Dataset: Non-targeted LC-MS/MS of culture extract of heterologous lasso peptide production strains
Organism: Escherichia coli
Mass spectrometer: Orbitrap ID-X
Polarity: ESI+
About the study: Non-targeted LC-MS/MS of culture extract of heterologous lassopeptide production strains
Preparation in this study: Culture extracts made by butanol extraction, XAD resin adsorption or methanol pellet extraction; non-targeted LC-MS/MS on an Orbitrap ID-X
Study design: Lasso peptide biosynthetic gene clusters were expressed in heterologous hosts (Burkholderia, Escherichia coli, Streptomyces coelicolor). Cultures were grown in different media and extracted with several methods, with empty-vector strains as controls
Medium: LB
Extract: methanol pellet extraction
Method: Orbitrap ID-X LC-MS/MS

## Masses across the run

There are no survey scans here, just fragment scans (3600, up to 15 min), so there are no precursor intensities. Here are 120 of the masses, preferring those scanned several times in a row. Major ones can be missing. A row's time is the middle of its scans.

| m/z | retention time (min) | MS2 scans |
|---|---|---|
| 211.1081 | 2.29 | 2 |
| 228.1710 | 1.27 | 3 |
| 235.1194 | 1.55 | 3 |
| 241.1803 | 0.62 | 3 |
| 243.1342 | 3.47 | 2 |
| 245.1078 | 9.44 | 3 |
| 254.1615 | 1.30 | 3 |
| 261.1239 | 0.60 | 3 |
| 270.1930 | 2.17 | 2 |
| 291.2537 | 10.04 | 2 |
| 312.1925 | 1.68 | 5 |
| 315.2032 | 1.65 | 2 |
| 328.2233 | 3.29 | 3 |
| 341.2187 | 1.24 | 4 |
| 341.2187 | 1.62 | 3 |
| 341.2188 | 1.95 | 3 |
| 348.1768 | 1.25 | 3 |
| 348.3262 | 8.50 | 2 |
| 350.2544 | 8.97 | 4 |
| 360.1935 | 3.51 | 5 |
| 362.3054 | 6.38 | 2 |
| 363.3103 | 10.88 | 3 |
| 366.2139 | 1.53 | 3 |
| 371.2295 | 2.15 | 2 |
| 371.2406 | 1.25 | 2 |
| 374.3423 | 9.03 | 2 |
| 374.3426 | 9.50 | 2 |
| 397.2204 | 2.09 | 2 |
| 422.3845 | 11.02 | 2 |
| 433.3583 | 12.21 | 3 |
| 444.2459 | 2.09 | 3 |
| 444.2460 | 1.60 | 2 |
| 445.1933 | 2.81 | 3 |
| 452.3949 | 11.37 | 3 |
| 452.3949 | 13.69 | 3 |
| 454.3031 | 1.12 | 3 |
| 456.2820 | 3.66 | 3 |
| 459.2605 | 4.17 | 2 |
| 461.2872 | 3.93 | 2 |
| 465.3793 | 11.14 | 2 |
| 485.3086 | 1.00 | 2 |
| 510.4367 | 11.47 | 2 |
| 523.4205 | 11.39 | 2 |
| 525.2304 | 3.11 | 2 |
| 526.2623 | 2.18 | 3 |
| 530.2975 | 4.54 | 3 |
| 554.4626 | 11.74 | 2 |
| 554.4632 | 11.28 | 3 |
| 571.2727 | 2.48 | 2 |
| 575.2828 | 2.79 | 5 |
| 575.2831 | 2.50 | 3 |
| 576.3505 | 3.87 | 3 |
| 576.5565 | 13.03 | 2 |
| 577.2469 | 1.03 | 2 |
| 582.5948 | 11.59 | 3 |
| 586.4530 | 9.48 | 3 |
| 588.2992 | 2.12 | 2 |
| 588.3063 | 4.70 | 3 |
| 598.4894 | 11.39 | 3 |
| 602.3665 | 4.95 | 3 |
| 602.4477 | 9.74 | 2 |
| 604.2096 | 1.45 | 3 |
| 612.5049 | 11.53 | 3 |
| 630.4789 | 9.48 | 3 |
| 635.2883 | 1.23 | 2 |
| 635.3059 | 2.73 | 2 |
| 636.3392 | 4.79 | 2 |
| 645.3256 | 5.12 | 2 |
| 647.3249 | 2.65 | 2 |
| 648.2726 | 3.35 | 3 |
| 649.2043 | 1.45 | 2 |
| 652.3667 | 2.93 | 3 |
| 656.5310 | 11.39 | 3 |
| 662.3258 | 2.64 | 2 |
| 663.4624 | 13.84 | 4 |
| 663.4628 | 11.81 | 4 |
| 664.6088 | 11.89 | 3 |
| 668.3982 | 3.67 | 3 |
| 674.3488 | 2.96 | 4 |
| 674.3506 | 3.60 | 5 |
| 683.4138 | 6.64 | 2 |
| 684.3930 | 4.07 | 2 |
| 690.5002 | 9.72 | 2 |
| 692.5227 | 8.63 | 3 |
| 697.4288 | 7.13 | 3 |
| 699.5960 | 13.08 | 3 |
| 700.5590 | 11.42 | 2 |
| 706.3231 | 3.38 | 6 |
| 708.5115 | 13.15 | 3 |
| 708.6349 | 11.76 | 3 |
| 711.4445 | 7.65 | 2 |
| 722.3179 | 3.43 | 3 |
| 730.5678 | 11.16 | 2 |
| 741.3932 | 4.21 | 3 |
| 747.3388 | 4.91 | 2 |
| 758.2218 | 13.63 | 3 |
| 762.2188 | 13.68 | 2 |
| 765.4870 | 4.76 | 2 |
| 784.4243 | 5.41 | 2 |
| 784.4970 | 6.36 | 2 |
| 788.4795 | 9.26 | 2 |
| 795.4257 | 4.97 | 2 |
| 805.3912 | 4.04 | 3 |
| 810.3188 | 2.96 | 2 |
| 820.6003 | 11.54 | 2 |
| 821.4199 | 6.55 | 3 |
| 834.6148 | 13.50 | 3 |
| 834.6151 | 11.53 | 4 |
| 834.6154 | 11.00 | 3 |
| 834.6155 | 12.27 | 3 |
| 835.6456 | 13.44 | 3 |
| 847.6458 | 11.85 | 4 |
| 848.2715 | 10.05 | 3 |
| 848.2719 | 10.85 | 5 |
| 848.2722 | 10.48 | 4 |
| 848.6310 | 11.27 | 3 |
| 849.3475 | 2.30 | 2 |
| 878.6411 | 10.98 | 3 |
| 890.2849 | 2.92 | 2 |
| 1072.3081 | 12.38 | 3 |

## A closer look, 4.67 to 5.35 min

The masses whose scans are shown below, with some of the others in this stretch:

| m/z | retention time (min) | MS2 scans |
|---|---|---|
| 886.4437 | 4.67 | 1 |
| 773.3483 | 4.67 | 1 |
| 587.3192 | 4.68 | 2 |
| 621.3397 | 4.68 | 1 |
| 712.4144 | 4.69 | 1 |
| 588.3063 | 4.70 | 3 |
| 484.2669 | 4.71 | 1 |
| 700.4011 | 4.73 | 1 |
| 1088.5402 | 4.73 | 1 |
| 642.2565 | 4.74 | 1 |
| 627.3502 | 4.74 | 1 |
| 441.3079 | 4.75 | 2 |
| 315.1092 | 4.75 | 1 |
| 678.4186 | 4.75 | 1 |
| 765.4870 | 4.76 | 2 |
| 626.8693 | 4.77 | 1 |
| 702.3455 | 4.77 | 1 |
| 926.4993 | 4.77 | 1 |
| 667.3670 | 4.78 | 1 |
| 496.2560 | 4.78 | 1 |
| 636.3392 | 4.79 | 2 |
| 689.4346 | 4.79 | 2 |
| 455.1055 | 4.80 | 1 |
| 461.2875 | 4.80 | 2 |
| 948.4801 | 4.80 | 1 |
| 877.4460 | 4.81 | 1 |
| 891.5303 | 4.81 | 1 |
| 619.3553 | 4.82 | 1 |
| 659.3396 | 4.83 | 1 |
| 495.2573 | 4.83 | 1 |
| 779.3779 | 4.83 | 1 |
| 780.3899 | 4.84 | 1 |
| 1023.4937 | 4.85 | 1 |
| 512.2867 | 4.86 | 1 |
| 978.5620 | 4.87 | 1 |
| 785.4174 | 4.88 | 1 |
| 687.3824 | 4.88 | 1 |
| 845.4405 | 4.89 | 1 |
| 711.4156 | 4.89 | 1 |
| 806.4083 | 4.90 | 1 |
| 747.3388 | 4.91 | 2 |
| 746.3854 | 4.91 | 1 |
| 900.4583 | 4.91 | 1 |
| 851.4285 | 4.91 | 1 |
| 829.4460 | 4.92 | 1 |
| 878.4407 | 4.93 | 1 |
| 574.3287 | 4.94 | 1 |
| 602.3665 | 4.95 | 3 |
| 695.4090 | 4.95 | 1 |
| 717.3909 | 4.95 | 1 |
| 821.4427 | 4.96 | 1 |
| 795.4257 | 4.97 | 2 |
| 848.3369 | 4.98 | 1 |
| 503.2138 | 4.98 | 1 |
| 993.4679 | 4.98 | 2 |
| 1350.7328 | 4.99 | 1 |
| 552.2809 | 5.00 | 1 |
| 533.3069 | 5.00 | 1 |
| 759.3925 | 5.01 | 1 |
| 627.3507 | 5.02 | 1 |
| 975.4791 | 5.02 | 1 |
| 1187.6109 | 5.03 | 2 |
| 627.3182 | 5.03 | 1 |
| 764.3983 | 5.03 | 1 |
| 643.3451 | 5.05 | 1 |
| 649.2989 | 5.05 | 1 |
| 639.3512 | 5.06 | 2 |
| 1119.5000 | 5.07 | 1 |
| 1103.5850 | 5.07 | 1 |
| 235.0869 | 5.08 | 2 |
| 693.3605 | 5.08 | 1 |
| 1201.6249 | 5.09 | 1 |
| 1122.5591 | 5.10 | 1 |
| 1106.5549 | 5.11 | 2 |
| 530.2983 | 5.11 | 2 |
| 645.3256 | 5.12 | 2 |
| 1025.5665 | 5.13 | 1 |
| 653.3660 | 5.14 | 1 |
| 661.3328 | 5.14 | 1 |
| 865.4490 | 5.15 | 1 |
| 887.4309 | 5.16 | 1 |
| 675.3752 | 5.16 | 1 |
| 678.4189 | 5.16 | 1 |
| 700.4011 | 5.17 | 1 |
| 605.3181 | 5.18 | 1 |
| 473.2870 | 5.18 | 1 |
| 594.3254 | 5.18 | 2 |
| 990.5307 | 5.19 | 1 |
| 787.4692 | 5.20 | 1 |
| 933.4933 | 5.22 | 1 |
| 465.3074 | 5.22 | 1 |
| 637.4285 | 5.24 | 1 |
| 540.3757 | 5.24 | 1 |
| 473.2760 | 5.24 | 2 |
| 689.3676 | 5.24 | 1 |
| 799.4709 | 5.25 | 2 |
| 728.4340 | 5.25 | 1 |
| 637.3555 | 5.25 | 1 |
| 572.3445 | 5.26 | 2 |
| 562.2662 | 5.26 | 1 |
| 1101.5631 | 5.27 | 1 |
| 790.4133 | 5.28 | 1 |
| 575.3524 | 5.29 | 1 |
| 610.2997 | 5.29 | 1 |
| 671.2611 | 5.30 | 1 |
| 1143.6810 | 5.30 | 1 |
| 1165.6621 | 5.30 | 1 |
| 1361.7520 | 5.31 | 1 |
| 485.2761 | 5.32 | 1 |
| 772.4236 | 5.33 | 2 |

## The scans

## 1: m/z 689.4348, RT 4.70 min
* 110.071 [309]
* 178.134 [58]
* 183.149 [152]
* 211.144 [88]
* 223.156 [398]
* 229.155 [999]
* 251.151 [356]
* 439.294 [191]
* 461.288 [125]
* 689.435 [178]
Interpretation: Tentatively CC(C)CC(NC(=O)C1CCCN1C(=O)C(CC(C)C)NC(=O)C1CCCN1C(=O)C(CC(C)C)NC(=O)C(N)Cc1cnc[nH]1)C(=O)O or a related isomer (C34H56N8O7, [M+H]+).
Peak assignments:
  689.435 C34H57N8O7+ precursor
  251.151 C12H19N4O2+
  229.155 C11H21N2O3+
  223.156 C11H19N4O+
  211.144 C11H19N2O2+
  183.149 C10H19N2O+
  178.134 C10H16N3+
  110.071 C5H8N3+
Structure candidates for C34H56N8O7 [M+H]+, most likely first:
  CC(C)CC(NC(=O)C1CCCN1C(=O)C(CC(C)C)NC(=O)C1CCCN1C(=O)C(CC(C)C)NC(=O)C(N)Cc1cnc[nH]1)C(=O)O: 0.31
  CC(C)CC(N)C(=O)NC(Cc1cnc[nH]1)C(=O)NC(CC(C)C)C(=O)N1CCCC1C(=O)NC(CC(C)C)C(=O)N1CCCC1C(=O)O: 0.04
  not listed: 0.65

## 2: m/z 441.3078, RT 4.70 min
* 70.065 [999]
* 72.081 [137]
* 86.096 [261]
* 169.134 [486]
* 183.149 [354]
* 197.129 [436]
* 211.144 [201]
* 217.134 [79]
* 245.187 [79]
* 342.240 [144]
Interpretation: C22H41N4O5+; most likely C22H40N4O5 as [M+H]+. No structure assigned.
Peak assignments:
  342.240 C17H32N3O4+ (loss of C5H9NO)
  245.187 C12H25N2O3+
  217.134 C13H17N2O+
  211.144 C11H19N2O2+
  197.129 C10H17N2O2+
  183.149 C10H19N2O+
  169.134 C9H17N2O+
  86.096 C5H12N+
  72.081 C4H10N+
  70.065 C4H8N+

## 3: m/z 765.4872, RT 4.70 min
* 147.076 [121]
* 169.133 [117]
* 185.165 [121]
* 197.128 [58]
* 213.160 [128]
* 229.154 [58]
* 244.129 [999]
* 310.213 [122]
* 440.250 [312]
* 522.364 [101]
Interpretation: C37H65N8O9+; most likely C37H64N8O9 as [M+H]+. No structure assigned.
Peak assignments:
  440.250 C20H34N5O6+
  310.213 C16H28N3O3+
  244.129 C10H18N3O4+
  229.154 C11H21N2O3+
  213.160 C11H21N2O2+
  197.128 C10H17N2O2+
  185.165 C10H21N2O+
  169.133 C9H17N2O+
  147.076 C5H11N2O3+

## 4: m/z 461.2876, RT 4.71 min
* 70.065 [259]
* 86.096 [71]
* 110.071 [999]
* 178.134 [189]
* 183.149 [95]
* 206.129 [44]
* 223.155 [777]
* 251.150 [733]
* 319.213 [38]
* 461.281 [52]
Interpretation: Low-mass fragments fit 110.071 C5H8N3+, 86.096 C5H12N+, 70.065 C4H8N+. Possible markers: 110.071 (histidine immonium), 70.065 (proline immonium). Ranked ion formulas (unconfirmed): C23H37N6O4+, score 0.15. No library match.

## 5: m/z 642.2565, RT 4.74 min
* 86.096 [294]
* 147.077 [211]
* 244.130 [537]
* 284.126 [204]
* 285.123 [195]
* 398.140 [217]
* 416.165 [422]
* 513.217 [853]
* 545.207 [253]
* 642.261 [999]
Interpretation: Low-mass fragments fit 147.077 C5H11N2O3+, 86.096 C5H12N+. Possible markers: 86.096 (leucine or isoleucine immonium). Ranked ion formulas (unconfirmed): C34H36N5O8+, score 0.17. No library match.

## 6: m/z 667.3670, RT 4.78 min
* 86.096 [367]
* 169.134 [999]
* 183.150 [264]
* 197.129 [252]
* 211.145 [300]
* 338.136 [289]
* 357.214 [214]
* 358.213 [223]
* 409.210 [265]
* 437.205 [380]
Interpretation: Low-mass fragments fit 169.134 C9H17N2O+, 86.096 C5H12N+. Possible markers: 86.096 (leucine or isoleucine immonium). No confident formula. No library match.

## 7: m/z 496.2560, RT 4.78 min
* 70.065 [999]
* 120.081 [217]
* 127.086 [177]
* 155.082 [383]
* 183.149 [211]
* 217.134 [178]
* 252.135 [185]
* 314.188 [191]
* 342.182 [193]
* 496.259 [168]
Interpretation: C26H34N5O5+; most likely C26H33N5O5 as [M+H]+. No structure assigned.
Peak assignments:
  496.259 C26H34N5O5+ precursor
  342.182 C19H24N3O3+
  314.188 C20H26O3+•
  217.134 C13H17N2O+
  183.149 C10H19N2O+
  155.082 C7H11N2O2+
  127.086 C6H11N2O+
  120.081 C8H10N+
  70.065 C4H8N+

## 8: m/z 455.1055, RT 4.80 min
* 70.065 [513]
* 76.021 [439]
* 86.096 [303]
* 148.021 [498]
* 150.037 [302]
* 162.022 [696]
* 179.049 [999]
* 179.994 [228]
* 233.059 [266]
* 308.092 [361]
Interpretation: Low-mass fragments fit 86.096 C5H12N+, 70.065 C4H8N+. Possible markers: 86.096 (leucine or isoleucine immonium), 70.065 (proline immonium). Ranked ion formulas (unconfirmed): C18H23N4O6S2+, score 0.39. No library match.

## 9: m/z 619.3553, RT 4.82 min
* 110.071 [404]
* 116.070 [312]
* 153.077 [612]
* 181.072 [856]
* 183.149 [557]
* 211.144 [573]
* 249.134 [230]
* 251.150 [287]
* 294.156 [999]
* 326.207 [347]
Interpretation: C29H47N8O7+; most likely C29H46N8O7 as [M+H]+. No structure assigned.
Peak assignments:
  326.207 C16H28N3O4+
  294.156 C13H20N5O3+
  251.150 C12H19N4O2+
  249.134 C12H17N4O2+
  211.144 C11H19N2O2+
  183.149 C10H19N2O+
  181.072 C7H9N4O2+
  153.077 C6H9N4O+
  116.070 C5H10NO2+
  110.071 C5H8N3+

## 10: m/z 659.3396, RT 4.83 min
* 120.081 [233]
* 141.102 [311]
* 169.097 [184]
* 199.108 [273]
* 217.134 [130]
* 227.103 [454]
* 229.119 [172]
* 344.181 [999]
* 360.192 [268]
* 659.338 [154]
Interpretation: C32H47N6O9+; most likely C32H46N6O9 as [M+H]+. No structure assigned.
Peak assignments:
  659.338 C32H47N6O9+ precursor
  360.192 C19H26N3O4+
  344.181 C15H26N3O6+
  227.103 C10H15N2O4+
  217.134 C13H17N2O+
  199.108 C9H15N2O3+
  169.097 C8H13N2O2+
  141.102 C7H13N2O+
  120.081 C8H10N+
Structure candidates for C32H46N6O9 [M+H]+, most likely first:
  CC(N)C(=O)N1CCCC1C(=O)NC(Cc1ccccc1)C(=O)N1CCCC1C(=O)NC(CCC(=O)O)C(=O)NC(C(=O)O)C(C)C (in silico): 0.23
  not listed: 0.77

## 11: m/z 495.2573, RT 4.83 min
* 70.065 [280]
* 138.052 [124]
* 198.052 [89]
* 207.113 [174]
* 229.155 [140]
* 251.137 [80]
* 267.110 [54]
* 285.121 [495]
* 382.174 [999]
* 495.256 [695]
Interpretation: C25H36N4NaO5+; most likely C25H36N4O5 as [M+Na]+. No structure assigned.
Peak assignments:
  495.256 C25H36N4NaO5+ precursor
  382.174 C19H25N3NaO4+
  285.121 C14H18N2NaO3+
  267.110 C14H16N2NaO2+
  251.137 C11H20N2NaO3+
  229.155 C11H21N2O3+
  207.113 C11H15N2O2+
  198.052 C10H9NNaO2+
  138.052 C5H9NNaO2+
  70.065 C4H8N+
Structure candidates for C25H36N4O5 [M+Na]+, most likely first:
  CCC(C)C(NC(=O)C1CCCN1C(=O)C(Cc1ccccc1)NC(=O)C1CCCN1)C(=O)O (in silico): 0.17
  CC(C)CC(NC(=O)C1CCCN1C(=O)C(Cc1ccccc1)NC(=O)C1CCCN1)C(=O)O (in silico): 0.05
  not listed: 0.78

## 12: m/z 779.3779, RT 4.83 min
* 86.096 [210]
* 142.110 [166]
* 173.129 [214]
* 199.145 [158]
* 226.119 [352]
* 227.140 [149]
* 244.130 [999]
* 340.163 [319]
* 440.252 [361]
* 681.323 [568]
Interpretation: Low-mass fragments fit 86.096 C5H12N+. Possible markers: 86.096 (leucine or isoleucine immonium). No confident formula. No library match.

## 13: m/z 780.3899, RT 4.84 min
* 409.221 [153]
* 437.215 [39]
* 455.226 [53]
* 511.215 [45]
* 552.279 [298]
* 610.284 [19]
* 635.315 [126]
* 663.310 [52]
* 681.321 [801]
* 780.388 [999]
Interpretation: C37H55N7NaO10+; most likely C37H55N7O10 as [M+Na]+. No structure assigned.
Peak assignments:
  780.388 C37H55N7NaO10+ precursor
  681.321 C32H46N6NaO9+ (loss of C5H9NO)
  663.310 C32H44N6NaO8+
  635.315 C31H44N6NaO7+
Structure candidates for C37H55N7O10 [M+Na]+, most likely first:
  CC(NC(=O)C(N)C(C)C)C(=O)N1CCCC1C(=O)NC(Cc1ccccc1)C(=O)N1CCCC1C(=O)NC(CCC(=O)O)C(=O)NC(C(=O)O)C(C)C (in silico): 0.21
  not listed: 0.79

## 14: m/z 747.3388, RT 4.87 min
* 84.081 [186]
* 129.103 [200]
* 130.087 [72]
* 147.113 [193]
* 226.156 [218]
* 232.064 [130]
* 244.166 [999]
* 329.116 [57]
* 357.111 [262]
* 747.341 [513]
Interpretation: Low-mass fragments fit 147.113 C6H15N2O2+, 130.087 C6H12NO2+, 129.103 C6H13N2O+, 84.081 C5H10N+. Possible markers: 84.081 (lysine or pipecolate immonium). No confident formula. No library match.

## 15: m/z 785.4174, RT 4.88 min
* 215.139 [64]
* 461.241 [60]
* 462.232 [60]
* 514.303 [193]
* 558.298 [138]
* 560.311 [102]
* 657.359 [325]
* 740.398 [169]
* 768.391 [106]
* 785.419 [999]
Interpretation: Best ion formula, uncertain: C36H58N8NaO10+. This ion alone may not settle the call.
Peak assignments:
  785.419 C36H58N8NaO10+ precursor
  768.391 C36H55N7NaO10+ (loss of NH3)
  740.398 C35H55N7NaO9+ (loss of CH3NO)
  215.139 C10H19N2O3+

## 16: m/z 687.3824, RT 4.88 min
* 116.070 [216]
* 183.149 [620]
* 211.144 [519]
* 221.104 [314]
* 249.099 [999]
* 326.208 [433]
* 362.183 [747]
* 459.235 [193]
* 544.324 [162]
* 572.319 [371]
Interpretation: C33H51N8O8+; most likely C33H50N8O8 as [M+H]+. No structure assigned. Class: Polypeptides.
Peak assignments:
  459.235 C22H31N6O5+
  362.183 C17H24N5O4+
  249.099 C11H13N4O3+
  221.104 C10H13N4O2+
  211.144 C11H19N2O2+
  183.149 C10H19N2O+
  116.070 C5H10NO2+
Structure candidates for C33H50N8O8 [M+H]+, most likely first:
  CC(C)CC(NC(=O)C1CCCN1C(=O)C(CC(C)C)NC(=O)C(Cc1cnc[nH]1)NC(=O)C1CCC(=O)N1)C(=O)N1CCCC1C(=O)O (in silico): 0.07
  CCC(C)C(NC(=O)C1CCCN1C(=O)C(CC(C)C)NC(=O)C(Cc1cnc[nH]1)NC(=O)C1CCC(=O)N1)C(=O)N1CCCC1C(=O)O (in silico): 0.05
  not listed: 0.88

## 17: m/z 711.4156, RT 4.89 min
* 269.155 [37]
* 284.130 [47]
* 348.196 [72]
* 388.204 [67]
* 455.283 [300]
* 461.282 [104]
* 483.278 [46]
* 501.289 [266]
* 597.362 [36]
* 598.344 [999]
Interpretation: Best ion formula, uncertain: C34H56N8NaO7+. This ion alone may not settle the call.
Peak assignments:
  598.344 C31H49N3NaO7+
  455.283 C20H40N4NaO6+

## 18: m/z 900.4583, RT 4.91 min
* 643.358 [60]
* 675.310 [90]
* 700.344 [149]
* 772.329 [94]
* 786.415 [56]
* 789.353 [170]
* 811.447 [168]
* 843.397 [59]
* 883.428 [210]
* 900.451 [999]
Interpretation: Losses from the precursor: NH3 to 883.428. No confident formula. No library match.

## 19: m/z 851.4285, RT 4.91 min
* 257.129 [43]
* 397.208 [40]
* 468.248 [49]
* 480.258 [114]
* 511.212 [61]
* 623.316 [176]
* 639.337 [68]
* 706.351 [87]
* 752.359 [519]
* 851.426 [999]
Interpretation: C40H60N8NaO11+; most likely C40H60N8O11 as [M+Na]+. No structure assigned. This ion alone may not settle the call.

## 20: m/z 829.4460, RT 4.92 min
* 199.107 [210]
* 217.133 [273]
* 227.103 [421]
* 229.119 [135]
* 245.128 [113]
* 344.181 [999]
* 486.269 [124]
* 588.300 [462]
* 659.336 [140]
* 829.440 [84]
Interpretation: Comes out with scan 19, and together they fit one molecule, C40H60N8O11, as [M+Na]+ there and [M+H]+ here. That would make the ion C40H61N8O11+.
Peak assignments:
  829.440 C40H61N8O11+ precursor
  659.336 C27H47N8O11+
  344.181 C15H26N3O6+
  245.128 C14H17N2O2+
  227.103 C10H15N2O4+
  217.133 C13H17N2O+
  199.107 C9H15N2O3+

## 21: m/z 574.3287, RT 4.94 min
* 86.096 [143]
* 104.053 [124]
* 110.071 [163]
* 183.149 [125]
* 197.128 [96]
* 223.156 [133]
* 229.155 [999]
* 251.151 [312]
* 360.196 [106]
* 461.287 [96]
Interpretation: Low-mass fragments fit 110.071 C5H8N3+, 86.096 C5H12N+. Possible markers: 110.071 (histidine immonium). No confident formula. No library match.

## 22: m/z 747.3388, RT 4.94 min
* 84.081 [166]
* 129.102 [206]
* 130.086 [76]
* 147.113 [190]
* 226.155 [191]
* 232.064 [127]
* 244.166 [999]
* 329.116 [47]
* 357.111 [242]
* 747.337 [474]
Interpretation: Low-mass fragments fit 147.113 C6H15N2O2+, 130.086 C6H12NO2+, 129.102 C6H13N2O+, 84.081 C5H10N+. Possible markers: 84.081 (lysine or pipecolate immonium). No confident formula. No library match.

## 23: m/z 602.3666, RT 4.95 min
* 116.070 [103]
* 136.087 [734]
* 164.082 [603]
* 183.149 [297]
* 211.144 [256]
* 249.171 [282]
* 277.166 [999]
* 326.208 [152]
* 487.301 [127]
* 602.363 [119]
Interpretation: Low-mass fragments fit 136.087 C7H10N3+, 116.070 C5H10NO2+. No confident formula. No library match.

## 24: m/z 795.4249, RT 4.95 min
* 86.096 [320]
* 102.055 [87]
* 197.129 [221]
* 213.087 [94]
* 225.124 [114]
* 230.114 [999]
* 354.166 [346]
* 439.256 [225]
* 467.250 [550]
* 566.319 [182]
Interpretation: C36H59N8O12+; most likely C36H58N8O12 as [M+H]+. No structure assigned.
Peak assignments:
  225.124 C11H17N2O3+
  197.129 C10H17N2O2+
  102.055 C4H8NO2+
  86.096 C5H12N+

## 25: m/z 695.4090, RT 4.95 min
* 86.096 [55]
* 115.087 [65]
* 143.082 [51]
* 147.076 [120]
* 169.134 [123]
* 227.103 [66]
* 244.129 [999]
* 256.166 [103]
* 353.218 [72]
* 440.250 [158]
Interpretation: Tentatively CC(C)CC(NC(=O)C(C)NC(=O)C1CCCN1C(=O)C(C)NC(=O)C(N)C(C)C)C(=O)N1CCCC1C(=O)NC(CCC(N)=O)C(=O)O or a related isomer (C32H54N8O9, [M+H]+).
Peak assignments:
  440.250 C20H34N5O6+
  256.166 C12H22N3O3+
  244.129 C10H18N3O4+
  169.134 C9H17N2O+
  147.076 C5H11N2O3+
  143.082 C6H11N2O2+
  115.087 C5H11N2O+
  86.096 C5H12N+

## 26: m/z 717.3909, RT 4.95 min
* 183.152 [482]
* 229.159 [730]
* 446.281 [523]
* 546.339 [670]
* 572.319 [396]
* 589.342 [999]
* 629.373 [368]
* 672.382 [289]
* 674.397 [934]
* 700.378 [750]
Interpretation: Comes out with scan 25, and the two masses fit one molecule, C32H54N8O9, as [M+H]+ there and [M+Na]+ here. The ion is then C32H54N8NaO9+.
Peak assignments:
  629.373 C29H50N8NaO6+ (loss of C3H4O3)
  589.342 C26H46N8NaO6+
  229.159 C16H21O+

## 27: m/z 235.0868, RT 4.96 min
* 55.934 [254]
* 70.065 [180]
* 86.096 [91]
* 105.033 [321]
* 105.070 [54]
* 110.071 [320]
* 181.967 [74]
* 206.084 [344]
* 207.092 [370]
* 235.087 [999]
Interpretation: C15H11N2O+; most likely C15H10N2O as [M+H]+. No structure assigned. A better scan would help confirm this.
Peak assignments:
  235.087 C15H11N2O+ precursor
  207.092 C14H11N2+ (loss of CO)
  206.084 C14H10N2+•
  105.033 C7H5O+

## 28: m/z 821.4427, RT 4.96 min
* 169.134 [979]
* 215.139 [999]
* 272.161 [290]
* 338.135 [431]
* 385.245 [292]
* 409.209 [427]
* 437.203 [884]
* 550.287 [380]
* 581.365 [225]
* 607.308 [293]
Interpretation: C38H61N8O12+; most likely C38H60N8O12 as [M+H]+. No structure assigned.
Peak assignments:
  215.139 C10H19N2O3+
  169.134 C9H17N2O+
Structure candidates for C38H60N8O12 [M+H]+, most likely first:
  CC(C)CC(NC(=O)C(NC(=O)C1CCCN1C(=O)C(CCC(=O)O)NC(=O)C1CCC(=O)N1)C(C)C)C(=O)NCC(=O)N1CCCC1C(=O)NC(C(=O)O)C(C)C (in silico): 0.20
  not listed: 0.80

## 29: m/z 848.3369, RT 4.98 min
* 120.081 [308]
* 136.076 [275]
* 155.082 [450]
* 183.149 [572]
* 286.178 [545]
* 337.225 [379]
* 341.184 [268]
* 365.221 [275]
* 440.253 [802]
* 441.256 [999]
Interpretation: Low-mass fragments fit 136.076 C8H10NO+, 120.081 C8H10N+. Possible markers: 136.076 (tyrosine immonium), 120.081 (phenylalanine immonium). No confident formula. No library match.

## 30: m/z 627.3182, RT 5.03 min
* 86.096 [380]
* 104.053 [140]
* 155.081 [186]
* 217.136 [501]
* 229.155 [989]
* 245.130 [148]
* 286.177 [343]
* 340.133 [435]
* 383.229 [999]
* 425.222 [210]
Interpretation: Low-mass fragments fit 155.081 C7H11N2O2+, 86.096 C5H12N+. Possible markers: 86.096 (leucine or isoleucine immonium). Ranked ion formulas (unconfirmed): C28H47N6O8S+, score 0.08. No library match.

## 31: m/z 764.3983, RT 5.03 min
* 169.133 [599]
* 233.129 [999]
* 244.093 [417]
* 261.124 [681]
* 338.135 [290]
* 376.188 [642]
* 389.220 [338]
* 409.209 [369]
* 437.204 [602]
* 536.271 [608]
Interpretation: Best ion formula, uncertain: C39H54N7O9+.
Peak assignments:
  536.271 C25H38N5O8+
  261.124 C14H17N2O3+
  233.129 C13H17N2O2+
  169.133 C9H17N2O+

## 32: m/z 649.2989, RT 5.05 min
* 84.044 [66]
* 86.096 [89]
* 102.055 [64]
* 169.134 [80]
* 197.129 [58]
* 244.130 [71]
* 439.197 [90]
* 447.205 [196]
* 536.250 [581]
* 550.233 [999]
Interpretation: Low-mass fragments fit 169.134 C9H17N2O+, 102.055 C4H8NO2+, 86.096 C5H12N+, 84.044 C4H6NO+. No confident formula. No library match.

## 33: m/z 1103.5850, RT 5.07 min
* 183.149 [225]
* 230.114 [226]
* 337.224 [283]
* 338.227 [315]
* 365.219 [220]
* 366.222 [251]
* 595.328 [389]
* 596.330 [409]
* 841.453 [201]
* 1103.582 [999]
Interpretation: No confident formula. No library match.

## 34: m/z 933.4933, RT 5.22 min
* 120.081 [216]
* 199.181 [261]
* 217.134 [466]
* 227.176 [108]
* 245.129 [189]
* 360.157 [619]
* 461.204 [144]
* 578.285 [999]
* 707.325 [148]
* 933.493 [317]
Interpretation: Low-mass fragments fit 120.081 C8H10N+. Possible markers: 120.081 (phenylalanine immonium). No confident formula. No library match.

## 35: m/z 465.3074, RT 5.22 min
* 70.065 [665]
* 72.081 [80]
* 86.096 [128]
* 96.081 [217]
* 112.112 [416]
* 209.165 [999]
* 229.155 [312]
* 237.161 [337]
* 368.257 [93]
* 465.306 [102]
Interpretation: Low-mass fragments fit 112.112 C7H14N+, 96.081 C6H10N+, 86.096 C5H12N+, 72.081 C4H10N+, 70.065 C4H8N+. Possible markers: 70.065 (proline immonium). Ranked ion formulas (unconfirmed): C24H41N4O5+, score 0.28. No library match.

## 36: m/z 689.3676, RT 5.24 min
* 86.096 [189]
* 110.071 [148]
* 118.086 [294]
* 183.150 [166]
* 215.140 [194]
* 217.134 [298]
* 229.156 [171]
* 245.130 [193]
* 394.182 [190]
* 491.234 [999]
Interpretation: Low-mass fragments fit 118.086 C5H12NO2+, 110.071 C5H8N3+, 86.096 C5H12N+. Possible markers: 86.096 (leucine or isoleucine immonium). No confident formula. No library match.

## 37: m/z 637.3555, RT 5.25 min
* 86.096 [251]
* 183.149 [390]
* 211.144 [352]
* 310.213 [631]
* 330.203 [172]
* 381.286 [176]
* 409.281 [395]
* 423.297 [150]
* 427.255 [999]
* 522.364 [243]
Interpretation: C30H49N6O9+; most likely C30H48N6O9 as [M+H]+. No structure assigned.
Peak assignments:
  522.364 C27H48N5O5+
  427.255 C20H35N4O6+
  409.281 C21H37N4O4+
  381.286 C20H37N4O3+
  330.203 C15H28N3O5+
  310.213 C16H28N3O3+
  211.144 C11H19N2O2+
  183.149 C10H19N2O+
  86.096 C5H12N+
Structure candidates for C30H48N6O9 [M+H]+, most likely first:
  CCC(C)C(NC(=O)C1CCCN1C(=O)C1CCCN1C(=O)C(NC(=O)C1CCC(=O)N1)C(C)C)C(=O)NC(C(=O)O)C(C)O (in silico): 0.07
  CC(C)CC(NC(=O)C1CCCN1C(=O)C1CCCN1C(=O)C(NC(=O)C1CCC(=O)N1)C(C)C)C(=O)NC(C(=O)O)C(C)O (in silico): 0.07
  not listed: 0.86

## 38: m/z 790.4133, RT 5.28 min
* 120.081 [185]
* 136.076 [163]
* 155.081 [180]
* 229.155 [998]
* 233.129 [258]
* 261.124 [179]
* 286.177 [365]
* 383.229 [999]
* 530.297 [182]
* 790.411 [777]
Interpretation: Likely CCC(C)C(NC(=O)C1CCCN1C(=O)CNC(=O)C1CCCN1C(=O)C(Cc1ccccc1)NC(=O)C1CCCN1C(=O)C(N)Cc1ccc(O)cc1)C(=O)O or a close isomer (C41H55N7O9, [M+H]+).
Peak assignments:
  790.411 C41H56N7O9+ precursor
  530.297 C27H40N5O6+
  383.229 C18H31N4O5+
  261.124 C14H17N2O3+
  233.129 C13H17N2O2+
  229.155 C11H21N2O3+
  155.081 C7H11N2O2+
  136.076 C8H10NO+
  120.081 C8H10N+

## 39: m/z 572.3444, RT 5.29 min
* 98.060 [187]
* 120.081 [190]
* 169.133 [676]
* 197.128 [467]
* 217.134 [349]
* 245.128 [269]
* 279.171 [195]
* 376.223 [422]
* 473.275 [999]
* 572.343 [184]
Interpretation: Tentatively CC(C)CC(NC(=O)C(Cc1ccccc1)NC(=O)C1CCCN1C(=O)C1CCCN1C(=O)C(N)C(C)C)C(=O)O or a related isomer (C30H45N5O6, [M+H]+).
Peak assignments:
  572.343 C30H46N5O6+ precursor
  473.275 C25H37N4O5+ (loss of C5H9NO)
  376.223 C20H30N3O4+
  279.171 C15H23N2O3+
  245.128 C14H17N2O2+
  217.134 C13H17N2O+
  197.128 C10H17N2O2+
  169.133 C9H17N2O+
  120.081 C8H10N+
  98.060 C5H8NO+

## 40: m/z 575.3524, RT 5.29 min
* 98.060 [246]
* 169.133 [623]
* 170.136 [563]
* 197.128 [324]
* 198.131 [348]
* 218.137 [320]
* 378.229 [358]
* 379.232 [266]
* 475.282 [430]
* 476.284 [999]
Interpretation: No confident formula. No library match.

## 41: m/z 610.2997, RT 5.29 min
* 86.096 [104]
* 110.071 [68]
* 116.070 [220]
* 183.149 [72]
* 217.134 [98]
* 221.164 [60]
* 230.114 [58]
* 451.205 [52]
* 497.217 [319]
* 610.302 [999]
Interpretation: Appears at about the same time as scan 39, and together they fit one molecule, C30H45N5O6, as [M+H]+ there and [M+K]+ here. From this scan alone: Low-mass fragments fit 116.070 C5H10NO2+, 110.071 C5H8N3+, 86.096 C5H12N+. Possible markers: 110.071 (histidine immonium), 86.096 (leucine or isoleucine immonium). No confident formula. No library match.

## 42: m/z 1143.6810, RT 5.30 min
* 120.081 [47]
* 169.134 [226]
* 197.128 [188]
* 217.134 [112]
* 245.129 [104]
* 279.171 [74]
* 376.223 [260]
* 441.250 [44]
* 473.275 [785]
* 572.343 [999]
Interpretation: Appears at about the same time as scan 39, and together they fit one molecule, C30H45N5O6, as [M+H]+ there and [2M+H]+ here. So this ion is probably C60H91N10O12+.
Peak assignments:
  279.171 C15H23N2O3+
  245.129 C14H17N2O2+
  217.134 C13H17N2O+
  197.128 C10H17N2O2+
  169.134 C9H17N2O+
  120.081 C8H10N+

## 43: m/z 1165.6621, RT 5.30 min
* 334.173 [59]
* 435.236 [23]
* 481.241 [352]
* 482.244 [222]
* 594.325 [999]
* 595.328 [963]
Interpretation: Comes out with scan 39, and together they fit one molecule, C30H45N5O6, as [M+H]+ there and [2M+Na]+ here. The ion is then C60H90N10NaO12+.

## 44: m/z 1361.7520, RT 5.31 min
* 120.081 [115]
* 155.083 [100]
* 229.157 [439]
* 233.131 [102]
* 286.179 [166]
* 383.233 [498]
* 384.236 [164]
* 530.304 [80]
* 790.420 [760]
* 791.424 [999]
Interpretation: Low-mass fragments fit 120.081 C8H10N+. No confident formula. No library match.

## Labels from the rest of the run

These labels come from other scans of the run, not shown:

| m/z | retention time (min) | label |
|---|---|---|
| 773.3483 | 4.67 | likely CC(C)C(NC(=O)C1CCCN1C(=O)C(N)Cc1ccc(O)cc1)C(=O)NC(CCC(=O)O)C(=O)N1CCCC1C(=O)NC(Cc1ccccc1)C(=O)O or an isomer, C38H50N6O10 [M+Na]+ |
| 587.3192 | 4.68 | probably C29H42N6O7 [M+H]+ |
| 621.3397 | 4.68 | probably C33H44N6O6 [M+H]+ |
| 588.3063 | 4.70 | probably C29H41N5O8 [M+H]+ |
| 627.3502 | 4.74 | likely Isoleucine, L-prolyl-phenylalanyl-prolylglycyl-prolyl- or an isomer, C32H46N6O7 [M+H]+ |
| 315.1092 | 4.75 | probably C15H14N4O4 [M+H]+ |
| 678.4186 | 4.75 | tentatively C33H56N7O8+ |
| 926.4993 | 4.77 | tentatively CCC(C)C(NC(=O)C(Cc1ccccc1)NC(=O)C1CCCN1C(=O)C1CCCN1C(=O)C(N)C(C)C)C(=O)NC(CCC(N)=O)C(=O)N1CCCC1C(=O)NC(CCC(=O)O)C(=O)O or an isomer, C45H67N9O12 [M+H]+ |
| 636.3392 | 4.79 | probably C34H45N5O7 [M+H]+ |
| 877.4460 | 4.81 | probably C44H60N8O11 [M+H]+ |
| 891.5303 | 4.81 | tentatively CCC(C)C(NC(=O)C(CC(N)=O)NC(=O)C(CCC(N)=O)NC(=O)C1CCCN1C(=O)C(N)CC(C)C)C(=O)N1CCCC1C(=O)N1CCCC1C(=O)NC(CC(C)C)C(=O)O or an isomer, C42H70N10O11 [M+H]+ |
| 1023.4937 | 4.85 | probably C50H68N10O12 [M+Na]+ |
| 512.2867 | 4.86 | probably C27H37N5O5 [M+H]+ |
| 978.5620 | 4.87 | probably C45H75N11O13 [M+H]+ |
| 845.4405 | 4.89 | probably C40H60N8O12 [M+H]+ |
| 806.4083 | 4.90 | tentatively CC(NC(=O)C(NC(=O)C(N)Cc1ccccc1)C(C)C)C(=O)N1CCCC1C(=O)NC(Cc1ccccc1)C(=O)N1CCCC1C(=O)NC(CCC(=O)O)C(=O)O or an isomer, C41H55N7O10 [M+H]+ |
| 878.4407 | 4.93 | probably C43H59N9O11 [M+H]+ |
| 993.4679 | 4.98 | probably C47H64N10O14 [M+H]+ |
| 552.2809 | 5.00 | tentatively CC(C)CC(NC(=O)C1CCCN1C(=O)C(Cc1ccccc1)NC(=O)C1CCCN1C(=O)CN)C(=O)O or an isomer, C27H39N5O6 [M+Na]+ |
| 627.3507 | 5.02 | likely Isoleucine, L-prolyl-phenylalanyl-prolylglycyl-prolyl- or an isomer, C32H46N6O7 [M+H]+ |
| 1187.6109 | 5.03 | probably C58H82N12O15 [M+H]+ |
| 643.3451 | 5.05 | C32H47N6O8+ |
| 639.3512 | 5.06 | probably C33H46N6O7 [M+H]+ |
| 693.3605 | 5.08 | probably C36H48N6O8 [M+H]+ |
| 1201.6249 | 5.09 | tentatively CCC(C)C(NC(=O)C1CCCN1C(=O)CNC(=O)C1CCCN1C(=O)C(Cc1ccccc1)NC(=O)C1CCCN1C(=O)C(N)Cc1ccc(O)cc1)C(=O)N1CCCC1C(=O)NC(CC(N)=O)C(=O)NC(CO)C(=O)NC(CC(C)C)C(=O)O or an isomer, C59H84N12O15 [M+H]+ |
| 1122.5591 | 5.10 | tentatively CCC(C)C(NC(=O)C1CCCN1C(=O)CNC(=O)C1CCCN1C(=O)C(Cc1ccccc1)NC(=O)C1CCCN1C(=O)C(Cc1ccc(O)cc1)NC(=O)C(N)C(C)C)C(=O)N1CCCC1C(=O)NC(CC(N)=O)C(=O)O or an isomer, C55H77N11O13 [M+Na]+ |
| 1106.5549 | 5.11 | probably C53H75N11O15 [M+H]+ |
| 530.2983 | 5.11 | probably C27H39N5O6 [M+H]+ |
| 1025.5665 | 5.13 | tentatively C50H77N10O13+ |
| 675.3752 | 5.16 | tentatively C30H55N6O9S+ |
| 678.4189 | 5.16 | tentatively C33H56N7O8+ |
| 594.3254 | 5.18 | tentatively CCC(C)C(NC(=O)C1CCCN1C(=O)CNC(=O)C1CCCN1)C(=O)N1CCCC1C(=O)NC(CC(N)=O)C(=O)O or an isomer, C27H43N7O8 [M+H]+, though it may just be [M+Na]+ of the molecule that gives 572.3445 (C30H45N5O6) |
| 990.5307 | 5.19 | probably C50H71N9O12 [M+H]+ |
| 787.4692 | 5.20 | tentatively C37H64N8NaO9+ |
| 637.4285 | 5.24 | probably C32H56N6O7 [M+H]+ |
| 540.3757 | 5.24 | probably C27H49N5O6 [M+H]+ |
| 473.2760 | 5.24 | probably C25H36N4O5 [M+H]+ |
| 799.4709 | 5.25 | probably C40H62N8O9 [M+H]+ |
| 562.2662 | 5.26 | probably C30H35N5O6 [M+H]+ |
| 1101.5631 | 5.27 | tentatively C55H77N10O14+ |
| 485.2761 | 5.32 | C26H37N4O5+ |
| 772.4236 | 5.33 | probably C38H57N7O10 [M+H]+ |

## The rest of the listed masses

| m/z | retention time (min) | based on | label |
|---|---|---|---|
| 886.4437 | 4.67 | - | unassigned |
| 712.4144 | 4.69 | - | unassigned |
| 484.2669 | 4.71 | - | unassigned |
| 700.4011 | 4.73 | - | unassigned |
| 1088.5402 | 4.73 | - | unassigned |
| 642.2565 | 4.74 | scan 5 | unassigned |
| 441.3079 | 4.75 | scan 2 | probably C22H40N4O5 [M+H]+ |
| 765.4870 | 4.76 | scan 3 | probably C37H64N8O9 [M+H]+ |
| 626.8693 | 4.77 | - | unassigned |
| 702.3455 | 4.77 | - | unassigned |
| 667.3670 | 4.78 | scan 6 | unassigned |
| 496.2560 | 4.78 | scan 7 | probably C26H33N5O5 [M+H]+ |
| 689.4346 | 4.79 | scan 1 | tentatively CC(C)CC(NC(=O)C1CCCN1C(=O)C(CC(C)C)NC(=O)C1CCCN1C(=O)C(CC(C)C)NC(=O)C(N)Cc1cnc[nH]1)C(=O)O or an isomer, C34H56N8O7 [M+H]+ |
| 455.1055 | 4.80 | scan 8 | unassigned |
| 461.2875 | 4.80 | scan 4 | unassigned |
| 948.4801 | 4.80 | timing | probably [M+Na]+ of the molecule that gives 926.4993 (C45H67N9O12) |
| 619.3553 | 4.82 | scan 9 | probably C29H46N8O7 [M+H]+ |
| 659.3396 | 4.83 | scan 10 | probably C32H46N6O9 [M+H]+ |
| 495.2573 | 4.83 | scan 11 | probably C25H36N4O5 [M+Na]+ |
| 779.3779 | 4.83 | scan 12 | unassigned |
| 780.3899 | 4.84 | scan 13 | probably C37H55N7O10 [M+Na]+ |
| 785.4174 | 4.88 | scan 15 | tentatively C36H58N8NaO10+ |
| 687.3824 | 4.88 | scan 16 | probably C33H50N8O8 [M+H]+ |
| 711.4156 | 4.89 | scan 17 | tentatively C34H56N8NaO7+ |
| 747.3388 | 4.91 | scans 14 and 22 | unassigned |
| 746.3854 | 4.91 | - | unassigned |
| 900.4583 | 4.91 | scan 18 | unassigned |
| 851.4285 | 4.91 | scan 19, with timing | probably [M+Na]+ of the molecule that gives 829.4460 (C40H60N8O11) |
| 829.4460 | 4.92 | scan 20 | probably C40H60N8O11 [M+H]+ |
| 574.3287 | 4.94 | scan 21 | unassigned |
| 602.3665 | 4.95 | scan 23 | unassigned |
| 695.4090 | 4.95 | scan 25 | tentatively CC(C)CC(NC(=O)C(C)NC(=O)C1CCCN1C(=O)C(C)NC(=O)C(N)C(C)C)C(=O)N1CCCC1C(=O)NC(CCC(N)=O)C(=O)O or an isomer, C32H54N8O9 [M+H]+ |
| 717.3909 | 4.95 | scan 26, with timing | probably [M+Na]+ of the molecule that gives 695.4090 (C32H54N8O9) |
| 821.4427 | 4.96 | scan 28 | probably C38H60N8O12 [M+H]+ |
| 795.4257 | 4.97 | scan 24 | probably C36H58N8O12 [M+H]+ |
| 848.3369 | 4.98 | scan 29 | unassigned |
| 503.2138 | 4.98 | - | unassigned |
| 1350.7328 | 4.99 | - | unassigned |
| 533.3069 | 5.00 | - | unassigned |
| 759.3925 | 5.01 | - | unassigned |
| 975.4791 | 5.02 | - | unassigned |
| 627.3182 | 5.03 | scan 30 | unassigned |
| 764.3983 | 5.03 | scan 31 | tentatively C39H54N7O9+ |
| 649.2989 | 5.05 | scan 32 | unassigned |
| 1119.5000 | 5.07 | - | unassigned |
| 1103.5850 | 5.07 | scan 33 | unassigned |
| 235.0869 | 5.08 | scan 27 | probably C15H10N2O [M+H]+ |
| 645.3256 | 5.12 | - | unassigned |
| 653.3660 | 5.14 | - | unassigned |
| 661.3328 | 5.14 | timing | probably [M+Na]+ of the molecule that gives 639.3512 (C33H46N6O7) |
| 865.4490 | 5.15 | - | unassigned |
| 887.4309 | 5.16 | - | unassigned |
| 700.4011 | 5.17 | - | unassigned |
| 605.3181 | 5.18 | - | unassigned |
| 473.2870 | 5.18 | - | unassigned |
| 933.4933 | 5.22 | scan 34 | unassigned |
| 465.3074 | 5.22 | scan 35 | unassigned |
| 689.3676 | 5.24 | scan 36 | unassigned |
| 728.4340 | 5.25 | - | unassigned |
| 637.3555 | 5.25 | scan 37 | probably C30H48N6O9 [M+H]+ |
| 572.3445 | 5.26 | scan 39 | tentatively CC(C)CC(NC(=O)C(Cc1ccccc1)NC(=O)C1CCCN1C(=O)C1CCCN1C(=O)C(N)C(C)C)C(=O)O or an isomer, C30H45N5O6 [M+H]+ |
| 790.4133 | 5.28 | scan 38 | likely CCC(C)C(NC(=O)C1CCCN1C(=O)CNC(=O)C1CCCN1C(=O)C(Cc1ccccc1)NC(=O)C1CCCN1C(=O)C(N)Cc1ccc(O)cc1)C(=O)O or an isomer, C41H55N7O9 [M+H]+ |
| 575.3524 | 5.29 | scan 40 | unassigned |
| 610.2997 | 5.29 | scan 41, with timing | probably [M+K]+ of the molecule that gives 572.3445 (C30H45N5O6) |
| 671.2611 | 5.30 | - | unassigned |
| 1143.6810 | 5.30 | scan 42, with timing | probably [2M+H]+ of the molecule that gives 572.3445 (C30H45N5O6) |
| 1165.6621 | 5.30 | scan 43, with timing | probably [2M+Na]+ of the molecule that gives 572.3445 (C30H45N5O6) |
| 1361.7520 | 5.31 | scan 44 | unassigned |

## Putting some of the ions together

- At 4.77 min, 2 masses probably come from one molecule, tentatively CCC(C)C(NC(=O)C(Cc1ccccc1)NC(=O)C1CCCN1C(=O)C1CCCN1C(=O)C(N)C(C)C)C(=O)NC(CCC(N)=O)C(=O)N1CCCC1C(=O)NC(CCC(=O)O)C(=O)O or an isomer (C45H67N9O12): 926.4993 [M+H]+ and 948.4801 [M+Na]+.
- At 4.92 min, 2 masses probably come from one molecule, C40H60N8O11: 829.4460 [M+H]+ and 851.4285 [M+Na]+.
- At 4.95 min, 2 masses probably come from one molecule, tentatively CC(C)CC(NC(=O)C(C)NC(=O)C1CCCN1C(=O)C(C)NC(=O)C(N)C(C)C)C(=O)N1CCCC1C(=O)NC(CCC(N)=O)C(=O)O or an isomer (C32H54N8O9): 695.4090 [M+H]+ and 717.3909 [M+Na]+.
- At 5.06 min, 2 masses probably come from one molecule, C33H46N6O7: 639.3512 [M+H]+ and 661.3328 [M+Na]+.
- At 5.26 min, 4 masses probably come from one molecule, tentatively CC(C)CC(NC(=O)C(Cc1ccccc1)NC(=O)C1CCCN1C(=O)C1CCCN1C(=O)C(N)C(C)C)C(=O)O or an isomer (C30H45N5O6): 572.3445 [M+H]+, 610.2997 [M+K]+, 1143.6810 [2M+H]+ and 1165.6621 [2M+Na]+.